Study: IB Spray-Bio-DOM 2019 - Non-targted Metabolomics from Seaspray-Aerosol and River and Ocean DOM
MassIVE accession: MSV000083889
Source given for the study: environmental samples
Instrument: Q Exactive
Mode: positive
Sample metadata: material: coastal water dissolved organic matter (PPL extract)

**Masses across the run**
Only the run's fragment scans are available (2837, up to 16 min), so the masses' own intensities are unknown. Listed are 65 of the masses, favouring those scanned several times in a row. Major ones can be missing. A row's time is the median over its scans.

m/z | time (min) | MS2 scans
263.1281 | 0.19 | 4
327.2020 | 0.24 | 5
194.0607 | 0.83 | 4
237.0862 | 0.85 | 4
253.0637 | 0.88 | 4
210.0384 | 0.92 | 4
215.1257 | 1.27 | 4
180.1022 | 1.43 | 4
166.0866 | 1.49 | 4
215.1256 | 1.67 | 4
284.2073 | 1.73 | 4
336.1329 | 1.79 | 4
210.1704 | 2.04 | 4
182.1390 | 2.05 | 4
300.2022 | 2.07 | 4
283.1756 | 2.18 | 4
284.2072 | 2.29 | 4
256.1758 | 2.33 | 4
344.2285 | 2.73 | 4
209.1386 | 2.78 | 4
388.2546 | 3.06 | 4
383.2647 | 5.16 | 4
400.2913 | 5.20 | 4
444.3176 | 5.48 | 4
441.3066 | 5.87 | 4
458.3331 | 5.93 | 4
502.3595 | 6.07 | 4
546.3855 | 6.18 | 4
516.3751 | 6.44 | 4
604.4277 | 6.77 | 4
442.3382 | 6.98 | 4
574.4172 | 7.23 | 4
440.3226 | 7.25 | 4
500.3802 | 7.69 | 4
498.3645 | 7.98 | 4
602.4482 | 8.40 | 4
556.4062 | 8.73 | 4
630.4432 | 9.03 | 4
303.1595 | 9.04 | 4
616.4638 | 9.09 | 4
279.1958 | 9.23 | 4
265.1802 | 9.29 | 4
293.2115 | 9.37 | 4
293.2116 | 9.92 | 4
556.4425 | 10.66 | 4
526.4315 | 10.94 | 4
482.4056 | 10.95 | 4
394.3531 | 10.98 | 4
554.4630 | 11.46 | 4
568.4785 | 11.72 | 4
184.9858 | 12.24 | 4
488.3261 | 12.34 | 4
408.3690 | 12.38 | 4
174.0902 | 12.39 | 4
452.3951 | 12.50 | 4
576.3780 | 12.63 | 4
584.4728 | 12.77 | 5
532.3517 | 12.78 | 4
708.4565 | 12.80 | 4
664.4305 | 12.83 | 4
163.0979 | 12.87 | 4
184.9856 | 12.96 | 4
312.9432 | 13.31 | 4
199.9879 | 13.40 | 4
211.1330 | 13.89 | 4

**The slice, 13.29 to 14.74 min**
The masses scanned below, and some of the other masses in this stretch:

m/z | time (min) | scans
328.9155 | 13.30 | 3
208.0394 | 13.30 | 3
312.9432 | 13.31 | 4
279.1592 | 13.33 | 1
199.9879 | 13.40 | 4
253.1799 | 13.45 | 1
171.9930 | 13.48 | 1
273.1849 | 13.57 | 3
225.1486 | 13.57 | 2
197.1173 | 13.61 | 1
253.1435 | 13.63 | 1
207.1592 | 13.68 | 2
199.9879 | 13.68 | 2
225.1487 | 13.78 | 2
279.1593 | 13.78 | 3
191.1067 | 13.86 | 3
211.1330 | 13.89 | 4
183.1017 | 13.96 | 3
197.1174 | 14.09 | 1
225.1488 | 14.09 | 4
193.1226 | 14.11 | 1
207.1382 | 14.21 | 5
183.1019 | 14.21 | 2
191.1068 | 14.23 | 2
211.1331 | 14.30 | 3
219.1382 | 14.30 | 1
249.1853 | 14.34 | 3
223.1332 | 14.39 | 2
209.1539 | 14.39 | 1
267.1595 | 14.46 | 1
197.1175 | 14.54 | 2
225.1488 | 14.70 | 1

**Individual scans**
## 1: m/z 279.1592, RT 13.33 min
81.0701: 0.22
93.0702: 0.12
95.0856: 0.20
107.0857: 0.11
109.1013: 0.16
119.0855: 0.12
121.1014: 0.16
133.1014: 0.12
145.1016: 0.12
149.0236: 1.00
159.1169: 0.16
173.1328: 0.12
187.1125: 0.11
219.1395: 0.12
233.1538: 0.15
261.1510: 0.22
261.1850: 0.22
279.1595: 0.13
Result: Ion formula C16H23O4+; adduct and structure open. Estimated probability 1.00.
Assigned peaks: 279.1595 C16H23O4+ (precursor); 233.1538 C15H21O2+ (loss of CH2O2); 187.1125 C13H15O+ (loss of C3H8O3); 173.1328 C13H17+; 159.1169 C12H15+; 149.0236 C8H5O3+; 145.1016 C11H13+; 121.1014 C9H13+; 119.0855 C9H11+; 109.1013 C8H13+; 107.0857 C8H11+; 95.0856 C7H11+; 93.0702 C7H9+; 81.0701 C6H9+

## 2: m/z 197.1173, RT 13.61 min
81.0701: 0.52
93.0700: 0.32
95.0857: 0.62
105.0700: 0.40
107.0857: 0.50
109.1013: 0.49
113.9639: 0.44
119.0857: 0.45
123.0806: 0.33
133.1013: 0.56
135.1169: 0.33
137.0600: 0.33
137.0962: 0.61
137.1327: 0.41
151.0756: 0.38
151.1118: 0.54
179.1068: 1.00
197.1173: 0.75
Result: Ion formula C11H17O3+; adduct and structure open. Estimated probability 1.00.
Assigned peaks: 197.1173 C11H17O3+ (precursor); 179.1068 C11H15O2+ (loss of H2O); 151.1118 C10H15O+ (loss of CH2O2); 151.0756 C9H11O2+ (loss of C2H6O); 137.0962 C9H13O+ (loss of C2H4O2); 137.0600 C8H9O2+ (loss of C3H8O); 135.1169 C10H15+ (loss of CH2O3); 123.0806 C8H11O+ (loss of C3H6O2); 119.0857 C9H11+ (loss of C2H6O3); 109.1013 C8H13+ (loss of C3H4O3); 107.0857 C8H11+ (loss of C3H6O3); 105.0700 C8H9+ (loss of C3H8O3); 95.0857 C7H11+; 93.0700 C7H9+; 81.0701 C6H9+

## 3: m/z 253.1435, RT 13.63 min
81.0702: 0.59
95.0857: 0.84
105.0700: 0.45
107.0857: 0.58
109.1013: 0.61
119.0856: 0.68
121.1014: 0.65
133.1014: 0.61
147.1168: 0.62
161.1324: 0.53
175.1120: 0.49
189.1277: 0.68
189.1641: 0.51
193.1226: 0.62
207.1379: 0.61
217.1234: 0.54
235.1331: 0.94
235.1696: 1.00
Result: Ion formula C14H21O4+; adduct and structure open. Estimated probability 0.99.
Assigned peaks: 235.1331 C14H19O3+ (loss of H2O); 217.1234 C14H17O2+ (loss of 2 H2O); 207.1379 C13H19O2+ (loss of CH2O2); 193.1226 C12H17O2+ (loss of C2H4O2); 189.1277 C13H17O+ (loss of CH2O2 + H2O); 175.1120 C12H15O+ (loss of C2H6O3); 161.1324 C12H17+ (loss of C2H4O4); 147.1168 C11H15+; 121.1014 C9H13+; 119.0856 C9H11+; 109.1013 C8H13+; 107.0857 C8H11+; 105.0700 C8H9+; 95.0857 C7H11+; 81.0702 C6H9+

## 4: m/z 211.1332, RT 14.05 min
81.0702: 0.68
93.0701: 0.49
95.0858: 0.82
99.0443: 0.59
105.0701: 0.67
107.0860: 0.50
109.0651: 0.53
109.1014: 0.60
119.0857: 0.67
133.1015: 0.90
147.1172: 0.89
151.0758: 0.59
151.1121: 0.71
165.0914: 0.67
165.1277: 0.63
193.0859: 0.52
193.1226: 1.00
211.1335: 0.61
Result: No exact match. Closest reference: Methyl jasmonate, CCC=CCC1C(=O)CCC1CC(=O)OC ([M+H]+ 225.1485), shifted by -14.0157 (-CH2). That gives C12H18O3 ([M+H]+). The link is tentative.
Assigned peaks: 211.1335 C12H19O3+ (precursor); 193.1226 C12H17O2+ (loss of H2O); 165.1277 C11H17O+ (loss of CH2O2); 165.0914 C10H13O2+ (loss of C2H6O); 151.1121 C10H15O+ (loss of C2H4O2); 151.0758 C9H11O2+ (loss of C3H8O); 147.1172 C11H15+ (loss of CH2O2 + H2O); 119.0857 C9H11+ (loss of C3H8O3); 109.1014 C8H13+; 109.0651 C7H9O+; 107.0860 C8H11+; 105.0701 C8H9+; 95.0858 C7H11+; 93.0701 C7H9+; 81.0702 C6H9+

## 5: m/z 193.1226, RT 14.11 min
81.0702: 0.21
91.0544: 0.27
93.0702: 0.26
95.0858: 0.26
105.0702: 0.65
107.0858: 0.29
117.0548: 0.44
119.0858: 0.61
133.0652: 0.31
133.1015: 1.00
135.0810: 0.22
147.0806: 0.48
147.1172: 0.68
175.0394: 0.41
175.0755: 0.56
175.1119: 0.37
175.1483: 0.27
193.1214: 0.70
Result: Ion formula C12H17O2+; adduct and structure open. Estimated probability 1.00.
Assigned peaks: 193.1214 C12H17O2+ (precursor); 175.1119 C12H15O+ (loss of H2O); 147.1172 C11H15+ (loss of CH2O2); 147.0806 C10H11O+ (loss of C2H6O); 135.0810 C9H11O+ (loss of C3H6O); 133.0652 C9H9O+ (loss of C3H8O); 119.0858 C9H11+ (loss of C3H6O2); 107.0858 C8H11+ (loss of C4H6O2); 105.0702 C8H9+ (loss of C4H8O2); 95.0858 C7H11+ (loss of C5H6O2); 93.0702 C7H9+; 91.0544 C7H7+; 81.0702 C6H9+

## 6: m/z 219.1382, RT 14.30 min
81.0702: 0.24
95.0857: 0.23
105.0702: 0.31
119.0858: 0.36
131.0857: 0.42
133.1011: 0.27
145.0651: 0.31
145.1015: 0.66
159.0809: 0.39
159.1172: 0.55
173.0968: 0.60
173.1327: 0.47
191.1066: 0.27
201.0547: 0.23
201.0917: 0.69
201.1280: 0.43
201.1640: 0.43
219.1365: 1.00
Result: Losses from the precursor: H2O to 201.1280, CH2O2 to 173.1327, C2H6O to 173.0968, C2H4O2 to 159.1172. By mass alone: 173.1327 C13H17+, 159.1172 C12H15+, 145.1015 C11H13+, 131.0857 C10H11+, 119.0858 C9H11+, 105.0702 C8H9+, 95.0857 C7H11+, 81.0702 C6H9+.

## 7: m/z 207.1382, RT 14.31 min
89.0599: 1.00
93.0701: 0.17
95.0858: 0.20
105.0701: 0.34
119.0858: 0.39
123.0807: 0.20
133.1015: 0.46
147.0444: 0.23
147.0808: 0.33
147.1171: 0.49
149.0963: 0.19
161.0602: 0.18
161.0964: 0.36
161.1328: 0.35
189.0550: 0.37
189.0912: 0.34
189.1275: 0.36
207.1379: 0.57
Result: Ion formula C13H19O2+; adduct and structure open. Estimated probability 0.99.
Assigned peaks: 207.1379 C13H19O2+ (precursor); 189.1275 C13H17O+ (loss of H2O); 161.1328 C12H17+ (loss of CH2O2); 161.0964 C11H13O+ (loss of C2H6O); 149.0963 C10H13O+ (loss of C3H6O); 147.1171 C11H15+ (loss of C2H4O2); 147.0808 C10H11O+ (loss of C3H8O); 123.0807 C8H11O+ (loss of C5H8O); 119.0858 C9H11+ (loss of C4H8O2); 105.0701 C8H9+; 95.0858 C7H11+; 93.0701 C7H9+

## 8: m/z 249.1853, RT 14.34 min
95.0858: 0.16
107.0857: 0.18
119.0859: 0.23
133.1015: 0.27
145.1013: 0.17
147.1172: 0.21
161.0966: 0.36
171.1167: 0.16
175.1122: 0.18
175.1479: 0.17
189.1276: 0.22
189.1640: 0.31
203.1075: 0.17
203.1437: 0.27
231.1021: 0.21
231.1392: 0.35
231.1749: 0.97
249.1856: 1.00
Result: Ion formula C16H25O2+; adduct and structure open. Estimated probability 0.99.
Assigned peaks: 249.1856 C16H25O2+ (precursor); 231.1749 C16H23O+ (loss of H2O); 203.1437 C14H19O+ (loss of C2H6O); 189.1640 C14H21+ (loss of C2H4O2); 189.1276 C13H17O+ (loss of C3H8O); 175.1479 C13H19+ (loss of C3H6O2); 175.1122 C12H15O+ (loss of C4H10O); 171.1167 C13H15+; 161.0966 C11H13O+ (loss of C5H12O); 147.1172 C11H15+; 145.1013 C11H13+; 119.0859 C9H11+; 107.0857 C8H11+; 95.0858 C7H11+

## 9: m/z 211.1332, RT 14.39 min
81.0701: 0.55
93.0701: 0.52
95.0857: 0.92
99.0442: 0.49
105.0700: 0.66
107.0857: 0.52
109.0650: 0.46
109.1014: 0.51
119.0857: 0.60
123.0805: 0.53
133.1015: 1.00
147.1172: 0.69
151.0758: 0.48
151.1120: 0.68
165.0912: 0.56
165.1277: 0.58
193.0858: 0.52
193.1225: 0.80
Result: Level 3: related to the [M+H]+ ion of Methyl jasmonate, CCC=CCC1C(=O)CCC1CC(=O)OC, with -CH2 (-14.0157 Da). Likely C12H18O3, observed as [M+H]+. Treat the relationship as a lead only.
Assigned peaks: 193.1225 C12H17O2+ (loss of H2O); 165.1277 C11H17O+ (loss of CH2O2); 165.0912 C10H13O2+ (loss of C2H6O); 151.1120 C10H15O+ (loss of C2H4O2); 151.0758 C9H11O2+ (loss of C3H8O); 147.1172 C11H15+ (loss of CH2O2 + H2O); 123.0805 C8H11O+ (loss of C4H8O2); 119.0857 C9H11+ (loss of C3H8O3); 109.1014 C8H13+; 109.0650 C7H9O+; 107.0857 C8H11+; 105.0700 C8H9+; 95.0857 C7H11+; 93.0701 C7H9+; 81.0701 C6H9+

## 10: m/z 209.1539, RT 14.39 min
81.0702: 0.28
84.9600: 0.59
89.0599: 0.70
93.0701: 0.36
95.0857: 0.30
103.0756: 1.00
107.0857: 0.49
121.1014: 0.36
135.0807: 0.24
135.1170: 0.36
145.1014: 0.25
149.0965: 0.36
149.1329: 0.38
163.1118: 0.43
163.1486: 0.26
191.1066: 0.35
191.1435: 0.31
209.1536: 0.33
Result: Likely formula C13H20O2 ([M+H]+, ion C13H21O2+). Estimated probability 0.94.
Assigned peaks: 209.1536 C13H21O2+ (precursor); 191.1435 C13H19O+ (loss of H2O); 163.1486 C12H19+ (loss of CH2O2); 163.1118 C11H15O+ (loss of C2H6O); 149.1329 C11H17+ (loss of C2H4O2); 149.0965 C10H13O+ (loss of C3H8O); 145.1014 C11H13+; 135.1170 C10H15+ (loss of C3H6O2); 135.0807 C9H11O+ (loss of C4H10O); 121.1014 C9H13+ (loss of C4H8O2); 107.0857 C8H11+; 103.0756 C5H11O2+; 95.0857 C7H11+; 93.0701 C7H9+; 81.0702 C6H9+

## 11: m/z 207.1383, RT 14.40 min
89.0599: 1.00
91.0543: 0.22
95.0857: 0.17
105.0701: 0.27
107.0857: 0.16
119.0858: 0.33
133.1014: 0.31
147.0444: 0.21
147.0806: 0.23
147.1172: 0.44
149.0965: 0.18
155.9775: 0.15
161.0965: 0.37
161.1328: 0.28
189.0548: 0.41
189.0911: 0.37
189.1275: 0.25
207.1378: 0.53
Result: Ion formula C13H19O2+; adduct and structure open. Estimated probability 0.99.
Assigned peaks: 207.1378 C13H19O2+ (precursor); 189.1275 C13H17O+ (loss of H2O); 161.1328 C12H17+ (loss of CH2O2); 161.0965 C11H13O+ (loss of C2H6O); 149.0965 C10H13O+ (loss of C3H6O); 147.1172 C11H15+ (loss of C2H4O2); 147.0806 C10H11O+ (loss of C3H8O); 119.0858 C9H11+ (loss of C4H8O2); 107.0857 C8H11+; 105.0701 C8H9+; 95.0857 C7H11+; 91.0543 C7H7+

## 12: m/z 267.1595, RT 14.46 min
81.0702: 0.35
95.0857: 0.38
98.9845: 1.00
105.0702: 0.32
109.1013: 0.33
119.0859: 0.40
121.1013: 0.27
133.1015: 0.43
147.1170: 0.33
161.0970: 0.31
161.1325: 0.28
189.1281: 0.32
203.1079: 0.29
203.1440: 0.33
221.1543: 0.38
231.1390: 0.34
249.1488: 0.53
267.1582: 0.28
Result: Likely formula C15H22O4 ([M+H]+, ion C15H23O4+). Estimated probability 0.84.
Assigned peaks: 267.1582 C15H23O4+ (precursor); 249.1488 C15H21O3+ (loss of H2O); 231.1390 C15H19O2+ (loss of 2 H2O); 221.1543 C14H21O2+ (loss of CH2O2); 203.1440 C14H19O+ (loss of CH2O2 + H2O); 203.1079 C13H15O2+; 189.1281 C13H17O+ (loss of C2H6O3); 161.1325 C12H17+; 161.0970 C11H13O+; 147.1170 C11H15+; 121.1013 C9H13+; 119.0859 C9H11+; 109.1013 C8H13+; 105.0702 C8H9+; 95.0857 C7H11+; 81.0702 C6H9+

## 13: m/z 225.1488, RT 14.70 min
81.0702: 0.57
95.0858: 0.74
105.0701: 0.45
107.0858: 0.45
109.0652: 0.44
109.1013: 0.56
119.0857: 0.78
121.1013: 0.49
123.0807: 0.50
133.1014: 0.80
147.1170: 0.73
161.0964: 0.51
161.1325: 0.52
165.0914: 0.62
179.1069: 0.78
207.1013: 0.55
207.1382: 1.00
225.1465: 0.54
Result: Losses from the precursor: H2O to 207.1382, C2H6O to 179.1069, CH2O2 + H2O to 161.1325. By mass alone: 165.0914 C10H13O2+, 161.1325 C12H17+, 147.1170 C11H15+, 123.0807 C8H11O+, 121.1013 C9H13+, 119.0857 C9H11+, 109.1013 C8H13+, 109.0652 C7H9O+, 107.0858 C8H11+, 105.0701 C8H9+, 95.0858 C7H11+, 81.0702 C6H9+.

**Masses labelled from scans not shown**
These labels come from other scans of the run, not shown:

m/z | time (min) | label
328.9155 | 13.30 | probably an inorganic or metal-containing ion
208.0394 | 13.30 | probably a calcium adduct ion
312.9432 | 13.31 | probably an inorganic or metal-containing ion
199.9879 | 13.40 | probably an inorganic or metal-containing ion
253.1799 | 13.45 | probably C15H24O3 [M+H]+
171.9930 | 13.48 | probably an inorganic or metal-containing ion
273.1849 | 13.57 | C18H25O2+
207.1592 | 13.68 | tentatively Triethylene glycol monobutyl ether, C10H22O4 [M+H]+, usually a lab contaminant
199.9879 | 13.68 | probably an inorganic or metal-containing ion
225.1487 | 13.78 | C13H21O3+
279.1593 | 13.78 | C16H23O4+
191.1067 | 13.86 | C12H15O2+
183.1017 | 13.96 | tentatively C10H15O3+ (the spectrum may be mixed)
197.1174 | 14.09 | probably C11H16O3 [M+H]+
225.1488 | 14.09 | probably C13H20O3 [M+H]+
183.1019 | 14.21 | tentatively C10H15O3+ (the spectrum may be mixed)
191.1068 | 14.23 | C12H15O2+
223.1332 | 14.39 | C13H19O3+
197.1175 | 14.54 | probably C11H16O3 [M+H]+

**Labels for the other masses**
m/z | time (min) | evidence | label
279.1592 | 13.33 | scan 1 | C16H23O4+
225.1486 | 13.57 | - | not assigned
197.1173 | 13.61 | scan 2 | C11H17O3+
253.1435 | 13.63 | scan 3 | C14H21O4+
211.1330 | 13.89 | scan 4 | probably C12H18O3 [M+H]+
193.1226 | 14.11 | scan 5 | C12H17O2+
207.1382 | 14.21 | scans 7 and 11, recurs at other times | C13H19O2+ (perhaps background, or a peak's tail)
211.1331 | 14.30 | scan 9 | probably C12H18O3 [M+H]+
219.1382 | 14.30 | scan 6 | not assigned
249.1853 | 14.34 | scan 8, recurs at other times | C16H25O2+ (perhaps background, or a peak's tail)
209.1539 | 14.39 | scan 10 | probably C13H20O2 [M+H]+
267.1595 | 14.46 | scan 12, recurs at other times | probably C15H22O4 [M+H]+ (perhaps background, or a peak's tail)
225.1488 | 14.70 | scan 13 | not assigned